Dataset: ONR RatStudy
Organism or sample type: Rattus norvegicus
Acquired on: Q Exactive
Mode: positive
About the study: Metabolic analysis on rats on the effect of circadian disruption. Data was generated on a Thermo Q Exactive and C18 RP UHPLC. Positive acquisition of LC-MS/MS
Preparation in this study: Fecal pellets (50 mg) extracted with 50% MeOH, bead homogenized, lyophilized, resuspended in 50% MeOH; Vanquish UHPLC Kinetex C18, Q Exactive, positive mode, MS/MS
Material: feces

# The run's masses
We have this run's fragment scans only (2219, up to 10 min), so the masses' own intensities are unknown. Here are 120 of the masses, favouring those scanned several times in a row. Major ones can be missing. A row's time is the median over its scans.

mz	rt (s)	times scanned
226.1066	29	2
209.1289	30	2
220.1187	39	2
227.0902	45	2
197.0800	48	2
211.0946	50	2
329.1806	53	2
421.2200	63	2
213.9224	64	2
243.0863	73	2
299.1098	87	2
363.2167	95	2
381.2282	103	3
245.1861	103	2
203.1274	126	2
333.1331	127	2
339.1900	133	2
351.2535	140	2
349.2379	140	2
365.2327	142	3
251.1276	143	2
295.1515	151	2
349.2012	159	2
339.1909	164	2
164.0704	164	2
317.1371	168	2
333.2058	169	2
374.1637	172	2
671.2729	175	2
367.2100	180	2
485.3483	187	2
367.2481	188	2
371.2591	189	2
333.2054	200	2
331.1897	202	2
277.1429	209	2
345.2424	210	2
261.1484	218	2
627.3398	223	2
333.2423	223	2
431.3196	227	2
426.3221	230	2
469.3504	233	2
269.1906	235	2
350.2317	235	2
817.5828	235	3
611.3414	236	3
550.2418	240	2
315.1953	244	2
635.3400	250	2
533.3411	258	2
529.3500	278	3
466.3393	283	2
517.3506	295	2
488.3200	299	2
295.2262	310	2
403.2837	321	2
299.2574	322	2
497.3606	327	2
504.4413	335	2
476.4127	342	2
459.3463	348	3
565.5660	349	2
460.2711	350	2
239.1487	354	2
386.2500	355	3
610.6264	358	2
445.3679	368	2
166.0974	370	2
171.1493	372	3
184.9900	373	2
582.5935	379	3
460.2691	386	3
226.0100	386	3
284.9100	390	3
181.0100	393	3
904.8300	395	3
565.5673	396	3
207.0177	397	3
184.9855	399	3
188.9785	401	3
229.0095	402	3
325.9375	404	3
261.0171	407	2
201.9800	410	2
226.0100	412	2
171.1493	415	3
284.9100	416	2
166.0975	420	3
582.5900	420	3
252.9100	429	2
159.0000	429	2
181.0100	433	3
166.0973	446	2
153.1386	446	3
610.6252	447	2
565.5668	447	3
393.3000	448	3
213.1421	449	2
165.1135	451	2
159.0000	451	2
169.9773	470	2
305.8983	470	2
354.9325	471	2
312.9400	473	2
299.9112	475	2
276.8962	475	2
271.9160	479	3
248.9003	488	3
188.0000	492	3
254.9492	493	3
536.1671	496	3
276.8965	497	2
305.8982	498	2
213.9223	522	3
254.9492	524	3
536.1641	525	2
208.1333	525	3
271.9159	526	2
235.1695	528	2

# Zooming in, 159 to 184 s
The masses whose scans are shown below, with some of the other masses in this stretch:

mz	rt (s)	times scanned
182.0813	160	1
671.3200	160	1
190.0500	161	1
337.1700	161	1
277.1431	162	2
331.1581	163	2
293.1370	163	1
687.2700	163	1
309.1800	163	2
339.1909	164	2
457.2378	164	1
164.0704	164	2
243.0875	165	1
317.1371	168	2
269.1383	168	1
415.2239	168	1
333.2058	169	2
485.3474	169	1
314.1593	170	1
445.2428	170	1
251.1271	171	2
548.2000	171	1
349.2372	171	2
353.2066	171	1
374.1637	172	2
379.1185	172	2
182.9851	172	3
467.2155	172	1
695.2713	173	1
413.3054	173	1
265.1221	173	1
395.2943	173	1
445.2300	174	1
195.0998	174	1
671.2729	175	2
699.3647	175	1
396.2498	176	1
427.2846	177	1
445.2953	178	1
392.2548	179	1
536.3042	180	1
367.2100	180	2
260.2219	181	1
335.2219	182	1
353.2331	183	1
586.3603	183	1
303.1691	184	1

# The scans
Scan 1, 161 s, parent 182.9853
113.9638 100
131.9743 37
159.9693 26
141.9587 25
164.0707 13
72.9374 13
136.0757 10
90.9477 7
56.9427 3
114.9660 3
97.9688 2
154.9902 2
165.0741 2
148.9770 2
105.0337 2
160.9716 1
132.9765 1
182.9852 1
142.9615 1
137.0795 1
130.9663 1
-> Reads as inorganic or metal-containing ion. Estimated probability 0.80.

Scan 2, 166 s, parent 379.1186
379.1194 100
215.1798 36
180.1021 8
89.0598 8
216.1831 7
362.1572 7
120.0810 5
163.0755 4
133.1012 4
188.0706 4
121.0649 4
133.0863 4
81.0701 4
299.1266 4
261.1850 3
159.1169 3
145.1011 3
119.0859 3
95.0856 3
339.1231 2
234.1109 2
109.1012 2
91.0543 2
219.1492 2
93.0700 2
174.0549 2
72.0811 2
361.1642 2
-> Fragments with one fitting formula: 159.1169 C12H15+, 145.1011 C11H13+, 133.1012 C10H13+, 120.0810 C8H10N+, 119.0859 C9H11+, 109.1012 C8H13+, 95.0856 C7H11+, 93.0700 C7H9+, 91.0543 C7H7+, 89.0598 C4H9O2+, 81.0701 C6H9+, 72.0811 C4H10N+.

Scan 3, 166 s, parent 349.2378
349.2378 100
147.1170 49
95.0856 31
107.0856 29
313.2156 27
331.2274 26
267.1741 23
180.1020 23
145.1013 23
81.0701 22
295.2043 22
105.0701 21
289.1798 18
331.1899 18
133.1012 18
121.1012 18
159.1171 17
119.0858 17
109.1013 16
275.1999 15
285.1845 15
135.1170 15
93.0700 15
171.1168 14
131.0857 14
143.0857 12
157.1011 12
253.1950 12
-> Tentatively Alfadolone, CC12CC(=O)C3C(CCC4CC(O)CCC43C)C1CCC2C(=O)CO (C21H32O4, [M+H]+). Estimated probability 0.51.
Candidates for C21H32O4 [M+H]+, with the chance of each: Alfadolone, CC12CC(=O)C3C(CCC4CC(O)CCC43C)C1CCC2C(=O)CO, p=0.51 | CC(=O)C1(O)CCC2C3CCC4CC(O)CCC4(C)C3C(=O)CC21C, p=0.08 | something else, p=0.41
Peak formulas, by exact mass: m/z 349.2378 C21H33O4+ precursor | m/z 331.2274 C21H31O3+ (H2O lost) | m/z 313.2156 C21H29O2+ (2 H2O lost) | m/z 295.2043 C21H27O+ (3 H2O lost) | m/z 289.1798 C18H25O3+ (C3H8O lost) | m/z 285.1845 C19H25O2+ | m/z 275.1999 C18H27O2+ (C3H6O2 lost) | m/z 267.1741 C19H23O+ | m/z 253.1950 C19H25+ | m/z 171.1168 C13H15+ (C8H18O4 lost) | m/z 159.1171 C12H15+ (C9H18O4 lost) | m/z 157.1011 C12H13+ (C9H20O4 lost) | m/z 147.1170 C11H15+ | m/z 145.1013 C11H13+ | m/z 143.0857 C11H11+ | m/z 135.1170 C10H15+ | m/z 133.1012 C10H13+ | m/z 131.0857 C10H11+ | m/z 119.0858 C9H11+ | m/z 109.1013 C8H13+ | m/z 107.0856 C8H11+ | m/z 105.0701 C8H9+ | m/z 95.0856 C7H11+ | m/z 93.0700 C7H9+ | m/z 81.0701 C6H9+

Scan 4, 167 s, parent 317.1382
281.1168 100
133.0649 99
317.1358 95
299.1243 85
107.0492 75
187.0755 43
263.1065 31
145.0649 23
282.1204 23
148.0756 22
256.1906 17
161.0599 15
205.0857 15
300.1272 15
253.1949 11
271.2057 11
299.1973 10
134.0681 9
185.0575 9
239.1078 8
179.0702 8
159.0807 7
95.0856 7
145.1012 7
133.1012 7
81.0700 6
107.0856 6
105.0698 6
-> Ion formula probably C16H22NaO5+. A better scan would help confirm this. Estimated probability 0.74.
Peak formulas, by exact mass: m/z 317.1358 C16H22NaO5+ precursor | m/z 299.1243 C16H20NaO4+ (H2O lost) | m/z 239.1078 C16H15O2+ | m/z 205.0857 C12H13O3+ (C4H9NaO2 lost) | m/z 187.0755 C12H11O2+ | m/z 185.0575 C10H10NaO2+ (C6H12O3 lost) | m/z 179.0702 C10H11O3+ (C6H11NaO2 lost) | m/z 161.0599 C10H9O2+ (C6H13NaO3 lost) | m/z 159.0807 C11H11O+ (C5H11NaO4 lost) | m/z 145.1012 C11H13+ (C5H9NaO5 lost) | m/z 145.0649 C10H9O+ (C6H13NaO4 lost) | m/z 133.1012 C10H13+ (C6H9NaO5 lost) | m/z 133.0649 C9H9O+ (C7H13NaO4 lost) | m/z 107.0856 C8H11+ | m/z 107.0492 C7H7O+ | m/z 105.0698 C8H9+ | m/z 95.0856 C7H11+ | m/z 81.0700 C6H9+

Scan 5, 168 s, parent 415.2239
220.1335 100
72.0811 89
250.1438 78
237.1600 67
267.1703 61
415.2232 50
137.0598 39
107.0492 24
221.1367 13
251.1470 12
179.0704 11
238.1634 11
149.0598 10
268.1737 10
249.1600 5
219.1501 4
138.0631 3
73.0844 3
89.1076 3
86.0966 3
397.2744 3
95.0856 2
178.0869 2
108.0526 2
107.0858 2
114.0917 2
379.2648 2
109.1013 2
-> C23H31N2O5+; most likely C23H30N2O5 as [M+H]+. No structure assigned. Estimated probability 1.00. Likely class: Phenols.
Candidates for C23H30N2O5 [M+H]+, with the chance of each: COc1cc(CCC(=O)NCCCCNC(=O)CCc2ccc(O)cc2)ccc1O (in silico), p=0.21 | something else, p=0.79
Peak formulas, by exact mass: m/z 415.2232 C23H31N2O5+ precursor | m/z 267.1703 C14H23N2O3+ (C9H8O2 lost) | m/z 250.1438 C14H20NO3+ (C9H11NO2 lost) | m/z 249.1600 C14H21N2O2+ (C9H10O3 lost) | m/z 237.1600 C13H21N2O2+ (C10H10O3 lost) | m/z 220.1335 C13H18NO2+ (C10H13NO3 lost) | m/z 179.0704 C10H11O3+ | m/z 149.0598 C9H9O2+ | m/z 137.0598 C8H9O2+ | m/z 107.0492 C7H7O+ | m/z 72.0811 C4H10N+

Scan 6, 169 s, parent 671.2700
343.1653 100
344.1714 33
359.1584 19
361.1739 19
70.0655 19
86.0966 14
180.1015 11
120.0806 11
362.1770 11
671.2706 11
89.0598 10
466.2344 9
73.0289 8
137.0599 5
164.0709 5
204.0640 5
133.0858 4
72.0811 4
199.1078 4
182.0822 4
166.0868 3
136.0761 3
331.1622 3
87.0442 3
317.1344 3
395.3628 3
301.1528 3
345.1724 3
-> Fragments with one fitting formula: 120.0806 C8H10N+, 89.0598 C4H9O2+, 86.0966 C5H12N+, 73.0289 C3H5O2+, 70.0655 C4H8N+.

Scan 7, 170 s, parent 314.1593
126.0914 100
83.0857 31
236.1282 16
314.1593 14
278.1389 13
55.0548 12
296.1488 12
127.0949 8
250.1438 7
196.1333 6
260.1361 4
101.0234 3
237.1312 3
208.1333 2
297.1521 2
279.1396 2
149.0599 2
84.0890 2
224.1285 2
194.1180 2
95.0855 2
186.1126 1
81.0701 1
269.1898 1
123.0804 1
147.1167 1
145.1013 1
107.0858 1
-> Ion formula C15H24NO6+; adduct and structure open. Estimated probability 0.97.
Peak formulas, by exact mass: m/z 314.1593 C15H24NO6+ precursor | m/z 296.1488 C15H22NO5+ (H2O lost) | m/z 278.1389 C15H20NO4+ (2 H2O lost) | m/z 250.1438 C14H20NO3+ (CH2O2 + H2O lost) | m/z 236.1282 C13H18NO3+ (C2H6O3 lost) | m/z 196.1333 C11H18NO2+ (C4H6O4 lost) | m/z 126.0914 C7H12NO+ (C8H12O5 lost) | m/z 83.0857 C6H11+ | m/z 55.0548 C4H7+

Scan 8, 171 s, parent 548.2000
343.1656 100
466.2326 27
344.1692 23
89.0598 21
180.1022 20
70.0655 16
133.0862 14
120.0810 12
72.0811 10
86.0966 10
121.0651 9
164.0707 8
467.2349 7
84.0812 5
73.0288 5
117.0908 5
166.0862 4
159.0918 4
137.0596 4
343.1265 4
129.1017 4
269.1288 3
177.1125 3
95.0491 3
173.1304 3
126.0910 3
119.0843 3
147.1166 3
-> Fragments with one fitting formula: 120.0810 C8H10N+, 89.0598 C4H9O2+, 86.0966 C5H12N+, 72.0811 C4H10N+, 70.0655 C4H8N+.

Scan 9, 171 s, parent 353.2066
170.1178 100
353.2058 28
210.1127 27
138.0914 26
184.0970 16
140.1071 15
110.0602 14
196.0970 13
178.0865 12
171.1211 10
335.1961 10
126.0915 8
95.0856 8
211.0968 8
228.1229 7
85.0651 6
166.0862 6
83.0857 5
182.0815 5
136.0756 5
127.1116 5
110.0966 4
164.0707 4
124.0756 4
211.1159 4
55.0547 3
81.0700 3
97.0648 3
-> Level 4: C18H28N2O5 | [M+H]+.
Peak formulas, by exact mass: m/z 353.2058 C18H29N2O5+ precursor | m/z 335.1961 C18H27N2O4+ (H2O lost) | m/z 228.1229 C11H18NO4+ (C7H11NO lost) | m/z 211.0968 C11H15O4+ (C7H14N2O lost) | m/z 210.1127 C11H16NO3+ (C7H13NO2 lost) | m/z 196.0970 C10H14NO3+ (C8H15NO2 lost) | m/z 184.0970 C9H14NO3+ (C9H15NO2 lost) | m/z 182.0815 C9H12NO3+ (C9H17NO2 lost) | m/z 178.0865 C10H12NO2+ (C8H17NO3 lost) | m/z 170.1178 C9H16NO2+ (C9H13NO3 lost) | m/z 166.0862 C9H12NO2+ (C9H17NO3 lost) | m/z 140.1071 C8H14NO+ | m/z 138.0914 C8H12NO+ | m/z 136.0756 C8H10NO+ | m/z 127.1116 C8H15O+ | m/z 126.0915 C7H12NO+ | m/z 110.0966 C7H12N+ | m/z 110.0602 C6H8NO+ | m/z 95.0856 C7H11+ | m/z 85.0651 C5H9O+ | m/z 83.0857 C6H11+

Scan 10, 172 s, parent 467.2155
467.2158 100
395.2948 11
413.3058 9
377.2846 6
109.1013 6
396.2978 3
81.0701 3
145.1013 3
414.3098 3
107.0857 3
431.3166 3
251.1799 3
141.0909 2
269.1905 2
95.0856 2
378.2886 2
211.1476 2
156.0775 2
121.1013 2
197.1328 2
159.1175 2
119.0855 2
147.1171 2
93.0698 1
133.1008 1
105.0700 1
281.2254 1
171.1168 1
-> Ion formula probably C24H32N2NaO6+. Another ion of the same compound would help confirm this. Estimated probability 0.87.
Peak formulas, by exact mass: m/z 467.2158 C24H32N2NaO6+ precursor | m/z 269.1905 C19H25O+ (C5H7N2NaO5 lost) | m/z 251.1799 C19H23+ | m/z 211.1476 C16H19+ | m/z 197.1328 C15H17+ | m/z 171.1168 C13H15+ | m/z 159.1175 C12H15+ | m/z 156.0775 C9H11NNa+ | m/z 147.1171 C11H15+ | m/z 145.1013 C11H13+ | m/z 141.0909 C8H13O2+ | m/z 133.1008 C10H13+ | m/z 119.0855 C9H11+ | m/z 109.1013 C8H13+ | m/z 107.0857 C8H11+ | m/z 105.0700 C8H9+ | m/z 95.0856 C7H11+ | m/z 93.0698 C7H9+ | m/z 81.0701 C6H9+

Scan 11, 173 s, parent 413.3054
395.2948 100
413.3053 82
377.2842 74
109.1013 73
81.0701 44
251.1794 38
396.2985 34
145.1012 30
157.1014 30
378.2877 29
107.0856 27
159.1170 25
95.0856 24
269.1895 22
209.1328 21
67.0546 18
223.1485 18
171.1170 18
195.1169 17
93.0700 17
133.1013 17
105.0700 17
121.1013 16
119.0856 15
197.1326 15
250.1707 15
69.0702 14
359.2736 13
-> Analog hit: 5beta-Bufol | CC(CCCC(C)(O)CO)C1CCC2C3C(O)CC4CC(O)CCC4(C)C3CC(O)C12C | [M+H-2H2O]+ | delta -4.0313 | -H4. (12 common, 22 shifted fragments) Ion formula C27H41O3+. Treat the relationship as a lead only.
Peak formulas, by exact mass: m/z 413.3053 C27H41O3+ precursor | m/z 395.2948 C27H39O2+ (H2O lost) | m/z 377.2842 C27H37O+ (2 H2O lost) | m/z 359.2736 C27H35+ (3 H2O lost) | m/z 269.1895 C19H25O+ (C8H16O2 lost) | m/z 251.1794 C19H23+ (C8H18O3 lost) | m/z 250.1707 C19H22+• | m/z 223.1485 C17H19+ (C10H22O3 lost) | m/z 209.1328 C16H17+ | m/z 197.1326 C15H17+ | m/z 195.1169 C15H15+ | m/z 171.1170 C13H15+ | m/z 159.1170 C12H15+ | m/z 157.1014 C12H13+ | m/z 145.1012 C11H13+ | m/z 133.1013 C10H13+ | m/z 119.0856 C9H11+ | m/z 109.1013 C8H13+ | m/z 107.0856 C8H11+ | m/z 105.0700 C8H9+ | m/z 95.0856 C7H11+

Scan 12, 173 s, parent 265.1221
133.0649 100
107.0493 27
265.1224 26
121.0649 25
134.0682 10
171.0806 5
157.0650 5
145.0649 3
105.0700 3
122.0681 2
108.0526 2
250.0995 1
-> Ion formula C18H17O2+; adduct and structure open. Estimated probability 1.00.
Peak formulas, by exact mass: m/z 265.1224 C18H17O2+ precursor | m/z 171.0806 C12H11O+ (C6H6O lost) | m/z 157.0650 C11H9O+ (C7H8O lost) | m/z 133.0649 C9H9O+ (C9H8O lost) | m/z 121.0649 C8H9O+ (C10H8O lost) | m/z 107.0493 C7H7O+ (C11H10O lost)

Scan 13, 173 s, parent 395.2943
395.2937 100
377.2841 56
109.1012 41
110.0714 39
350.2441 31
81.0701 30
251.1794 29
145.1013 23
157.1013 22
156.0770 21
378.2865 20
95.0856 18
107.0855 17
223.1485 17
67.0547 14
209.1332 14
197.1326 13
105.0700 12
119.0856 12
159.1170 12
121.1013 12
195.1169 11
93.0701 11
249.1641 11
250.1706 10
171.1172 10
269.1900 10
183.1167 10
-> Ion formula C27H39O2+; adduct and structure open. Estimated probability 0.99. Likely class: Steroids and steroid derivatives.
Peak formulas, by exact mass: m/z 395.2937 C27H39O2+ precursor | m/z 377.2841 C27H37O+ (H2O lost) | m/z 269.1900 C19H25O+ (C8H14O lost) | m/z 251.1794 C19H23+ (C8H16O2 lost) | m/z 250.1706 C19H22+• | m/z 249.1641 C19H21+ (C8H18O2 lost) | m/z 223.1485 C17H19+ (C10H20O2 lost) | m/z 209.1332 C16H17+ (C11H22O2 lost) | m/z 197.1326 C15H17+ (C12H22O2 lost) | m/z 195.1169 C15H15+ | m/z 183.1167 C14H15+ | m/z 171.1172 C13H15+ | m/z 159.1170 C12H15+ | m/z 157.1013 C12H13+ | m/z 145.1013 C11H13+ | m/z 119.0856 C9H11+ | m/z 109.1012 C8H13+ | m/z 107.0855 C8H11+ | m/z 105.0700 C8H9+ | m/z 95.0856 C7H11+ | m/z 93.0701 C7H9+ | m/z 81.0701 C6H9+ | m/z 67.0547 C5H7+

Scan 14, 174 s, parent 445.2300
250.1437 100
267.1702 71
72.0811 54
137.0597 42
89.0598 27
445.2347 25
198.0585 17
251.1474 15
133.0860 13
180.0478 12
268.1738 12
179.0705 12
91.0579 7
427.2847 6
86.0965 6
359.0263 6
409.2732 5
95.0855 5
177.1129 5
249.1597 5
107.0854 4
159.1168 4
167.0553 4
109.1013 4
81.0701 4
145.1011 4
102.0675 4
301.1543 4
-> Tentatively JBIR-94, COc1cc(CCC(=O)NCCCCNC(=O)CCc2ccc(O)c(OC)c2)ccc1O or a related isomer (C24H32N2O6, [M+H]+). Estimated probability 0.51.
Candidates for C24H32N2O6 [M+H]+, with the chance of each: JBIR-94, COc1cc(CCC(=O)NCCCCNC(=O)CCc2ccc(O)c(OC)c2)ccc1O, p=0.41 | COc1ccc(CCC(=O)NCCCCNC(=O)CCc2ccc(OC)c(O)c2)cc1O (in silico), p=0.03 | something else, p=0.56
Peak formulas, by exact mass: m/z 445.2347 C24H33N2O6+ precursor | m/z 267.1702 C14H23N2O3+ (C10H10O3 lost) | m/z 250.1437 C14H20NO3+ (C10H13NO3 lost) | m/z 249.1597 C14H21N2O2+ (C10H12O4 lost) | m/z 179.0705 C10H11O3+ | m/z 167.0553 C5H11O6+ | m/z 159.1168 C12H15+ | m/z 145.1011 C11H13+ | m/z 137.0597 C8H9O2+ | m/z 109.1013 C8H13+ | m/z 107.0854 C8H11+ | m/z 95.0855 C7H11+ | m/z 86.0965 C5H12N+ | m/z 81.0701 C6H9+ | m/z 72.0811 C4H10N+

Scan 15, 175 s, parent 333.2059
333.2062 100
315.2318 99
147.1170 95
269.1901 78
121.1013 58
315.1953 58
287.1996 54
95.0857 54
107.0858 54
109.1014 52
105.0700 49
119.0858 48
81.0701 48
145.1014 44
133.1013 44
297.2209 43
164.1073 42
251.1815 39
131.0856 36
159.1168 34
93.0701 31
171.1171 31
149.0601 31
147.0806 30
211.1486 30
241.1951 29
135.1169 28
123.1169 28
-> C20H29O4+; most likely C20H28O4 as [M+H]+. No structure assigned. Estimated probability 0.75.
Peak formulas, by exact mass: m/z 333.2062 C20H29O4+ precursor | m/z 315.1953 C20H27O3+ (H2O lost) | m/z 287.1996 C19H27O2+ (CH2O2 lost) | m/z 269.1901 C19H25O+ (CH2O2 + H2O lost) | m/z 241.1951 C18H25+ (C2H4O4 lost) | m/z 211.1486 C16H19+ (C4H10O4 lost) | m/z 171.1171 C13H15+ (C7H14O4 lost) | m/z 159.1168 C12H15+ (C8H14O4 lost) | m/z 149.0601 C9H9O2+ (C11H20O2 lost) | m/z 147.1170 C11H15+ (C9H14O4 lost) | m/z 147.0806 C10H11O+ (C10H18O3 lost) | m/z 145.1014 C11H13+ (C9H16O4 lost) | m/z 135.1169 C10H15+ (C10H14O4 lost) | m/z 133.1013 C10H13+ | m/z 131.0856 C10H11+ | m/z 123.1169 C9H15+ | m/z 119.0858 C9H11+ | m/z 109.1014 C8H13+ | m/z 107.0858 C8H11+ | m/z 105.0700 C8H9+ | m/z 95.0857 C7H11+ | m/z 93.0701 C7H9+ | m/z 81.0701 C6H9+

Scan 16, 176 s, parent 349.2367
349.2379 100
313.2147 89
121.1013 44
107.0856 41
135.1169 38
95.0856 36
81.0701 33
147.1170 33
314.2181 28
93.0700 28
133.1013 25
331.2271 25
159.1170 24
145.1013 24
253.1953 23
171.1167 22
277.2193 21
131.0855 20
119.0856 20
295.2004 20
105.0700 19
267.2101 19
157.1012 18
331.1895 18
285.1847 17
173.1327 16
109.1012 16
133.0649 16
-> Level 3: related to the [M+H-H2O]+ ion of cholic acid, CC(CCC(=O)O)C1CCC2C3C(O)CC4CC(O)CCC4(C)C3CC(O)C12C, with -C3H6 (-42.0470 Da). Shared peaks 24, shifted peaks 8. That gives C21H33O4+. The scaffold is a hypothesis.
Peak formulas, by exact mass: m/z 349.2379 C21H33O4+ precursor | m/z 331.2271 C21H31O3+ (H2O lost) | m/z 313.2147 C21H29O2+ (2 H2O lost) | m/z 267.2101 C20H27+ | m/z 173.1327 C13H17+ (C8H16O4 lost) | m/z 171.1167 C13H15+ (C8H18O4 lost) | m/z 159.1170 C12H15+ (C9H18O4 lost) | m/z 157.1012 C12H13+ (C9H20O4 lost) | m/z 147.1170 C11H15+ | m/z 145.1013 C11H13+ | m/z 135.1169 C10H15+ | m/z 133.1013 C10H13+ | m/z 131.0855 C10H11+ | m/z 119.0856 C9H11+ | m/z 109.1012 C8H13+ | m/z 107.0856 C8H11+ | m/z 105.0700 C8H9+ | m/z 95.0856 C7H11+ | m/z 93.0700 C7H9+ | m/z 81.0701 C6H9+

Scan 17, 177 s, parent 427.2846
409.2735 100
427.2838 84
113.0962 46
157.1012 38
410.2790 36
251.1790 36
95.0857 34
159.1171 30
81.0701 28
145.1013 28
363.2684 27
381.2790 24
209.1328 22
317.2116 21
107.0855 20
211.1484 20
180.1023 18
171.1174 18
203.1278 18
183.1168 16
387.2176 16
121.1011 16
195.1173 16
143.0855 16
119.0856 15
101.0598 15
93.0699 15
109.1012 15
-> Ion formula C27H39O4+; adduct and structure open. Estimated probability 1.00. Likely class: Steroids and steroid derivatives.
Peak formulas, by exact mass: m/z 427.2838 C27H39O4+ precursor | m/z 409.2735 C27H37O3+ (H2O lost) | m/z 381.2790 C26H37O2+ (CH2O2 lost) | m/z 363.2684 C26H35O+ (CH2O2 + H2O lost) | m/z 317.2116 C20H29O3+ (C7H10O lost) | m/z 251.1790 C19H23+ (C8H16O4 lost) | m/z 211.1484 C16H19+ | m/z 209.1328 C16H17+ | m/z 203.1278 C10H19O4+ | m/z 195.1173 C15H15+ | m/z 183.1168 C14H15+ | m/z 171.1174 C13H15+ | m/z 159.1171 C12H15+ | m/z 157.1012 C12H13+ | m/z 145.1013 C11H13+ | m/z 143.0855 C11H11+ | m/z 119.0856 C9H11+ | m/z 113.0962 C7H13O+ | m/z 109.1012 C8H13+ | m/z 107.0855 C8H11+ | m/z 101.0598 C5H9O2+ | m/z 95.0857 C7H11+ | m/z 93.0699 C7H9+ | m/z 81.0701 C6H9+

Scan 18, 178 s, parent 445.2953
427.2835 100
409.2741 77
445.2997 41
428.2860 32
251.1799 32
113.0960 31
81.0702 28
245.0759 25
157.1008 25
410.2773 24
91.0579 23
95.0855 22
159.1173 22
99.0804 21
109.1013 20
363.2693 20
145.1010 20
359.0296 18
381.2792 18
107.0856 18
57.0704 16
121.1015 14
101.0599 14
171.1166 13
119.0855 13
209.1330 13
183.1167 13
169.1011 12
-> Ion formula C27H41O5+; adduct and structure open. Estimated probability 1.00.
Peak formulas, by exact mass: m/z 445.2997 C27H41O5+ precursor | m/z 427.2835 C27H39O4+ (H2O lost) | m/z 409.2741 C27H37O3+ (2 H2O lost) | m/z 381.2792 C26H37O2+ (CH2O2 + H2O lost) | m/z 363.2693 C26H35O+ | m/z 251.1799 C19H23+ (C8H18O5 lost) | m/z 209.1330 C16H17+ | m/z 183.1167 C14H15+ | m/z 171.1166 C13H15+ | m/z 169.1011 C13H13+ | m/z 159.1173 C12H15+ | m/z 157.1008 C12H13+ | m/z 145.1010 C11H13+ | m/z 119.0855 C9H11+ | m/z 113.0960 C7H13O+ | m/z 109.1013 C8H13+ | m/z 107.0856 C8H11+ | m/z 101.0599 C5H9O2+ | m/z 99.0804 C6H11O+ | m/z 95.0855 C7H11+ | m/z 81.0702 C6H9+ | m/z 57.0704 C4H9+

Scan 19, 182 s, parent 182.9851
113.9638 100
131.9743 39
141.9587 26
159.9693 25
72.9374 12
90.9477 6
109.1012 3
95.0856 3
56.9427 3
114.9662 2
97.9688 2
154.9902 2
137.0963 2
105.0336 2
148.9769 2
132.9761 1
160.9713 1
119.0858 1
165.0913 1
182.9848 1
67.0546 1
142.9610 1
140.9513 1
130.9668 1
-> Reads as inorganic or metal-containing ion. Estimated probability 0.80.

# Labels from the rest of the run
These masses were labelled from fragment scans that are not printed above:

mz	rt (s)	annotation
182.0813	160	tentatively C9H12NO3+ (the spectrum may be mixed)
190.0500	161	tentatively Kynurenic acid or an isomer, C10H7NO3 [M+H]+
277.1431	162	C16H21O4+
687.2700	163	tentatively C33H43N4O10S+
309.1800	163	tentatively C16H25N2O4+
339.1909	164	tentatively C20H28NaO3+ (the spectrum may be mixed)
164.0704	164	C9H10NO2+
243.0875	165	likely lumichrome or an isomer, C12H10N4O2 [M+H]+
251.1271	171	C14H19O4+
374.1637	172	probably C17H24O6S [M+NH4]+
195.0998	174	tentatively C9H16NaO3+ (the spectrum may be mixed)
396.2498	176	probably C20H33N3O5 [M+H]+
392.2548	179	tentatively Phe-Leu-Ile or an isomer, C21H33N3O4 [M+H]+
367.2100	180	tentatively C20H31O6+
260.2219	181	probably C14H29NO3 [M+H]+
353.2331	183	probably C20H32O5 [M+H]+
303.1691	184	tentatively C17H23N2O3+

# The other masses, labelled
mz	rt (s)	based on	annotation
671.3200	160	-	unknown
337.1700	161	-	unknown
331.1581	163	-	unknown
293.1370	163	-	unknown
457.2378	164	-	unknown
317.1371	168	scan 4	tentatively C16H22NaO5+
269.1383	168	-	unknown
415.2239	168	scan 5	probably C23H30N2O5 [M+H]+
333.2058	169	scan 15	probably C20H28O4 [M+H]+
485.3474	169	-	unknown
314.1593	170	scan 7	C15H24NO6+
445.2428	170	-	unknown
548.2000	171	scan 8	unknown
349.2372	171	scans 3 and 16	tentatively Alfadolone, C21H32O4 [M+H]+
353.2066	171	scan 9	probably C18H28N2O5 [M+H]+
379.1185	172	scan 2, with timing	probably [M+Na]+ of the molecule that gives 374.1637 (C17H24O6S)
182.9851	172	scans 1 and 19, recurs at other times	probably an inorganic or metal-containing ion (perhaps background, or a peak's tail)
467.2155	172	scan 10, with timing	probably [M+Na]+ of the molecule that gives 445.2300 (tentatively JBIR-94 or an isomer)
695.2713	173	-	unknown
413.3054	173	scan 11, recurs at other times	C27H41O3+ (perhaps background, or a peak's tail)
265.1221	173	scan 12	C18H17O2+
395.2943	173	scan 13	C27H39O2+
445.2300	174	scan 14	tentatively JBIR-94 or an isomer, C24H32N2O6 [M+H]+
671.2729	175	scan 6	unknown
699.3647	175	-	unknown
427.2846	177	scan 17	C27H39O4+
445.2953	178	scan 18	C27H41O5+
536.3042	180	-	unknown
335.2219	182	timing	probably [M+H-H2O]+ of the molecule that gives 353.2331 (C20H32O5)
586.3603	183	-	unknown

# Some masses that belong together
- At 172 s, 2 masses probably come from one molecule, C17H24O6S: 374.1637 [M+NH4]+ and 379.1185 [M+Na]+.
- At 174 s, 2 masses probably come from one molecule, tentatively JBIR-94 or an isomer (C24H32N2O6): 445.2300 [M+H]+ and 467.2155 [M+Na]+.
- At 183 s, 2 masses probably come from one molecule, C20H32O5: 353.2331 [M+H]+ and 335.2219 [M+H-H2O]+.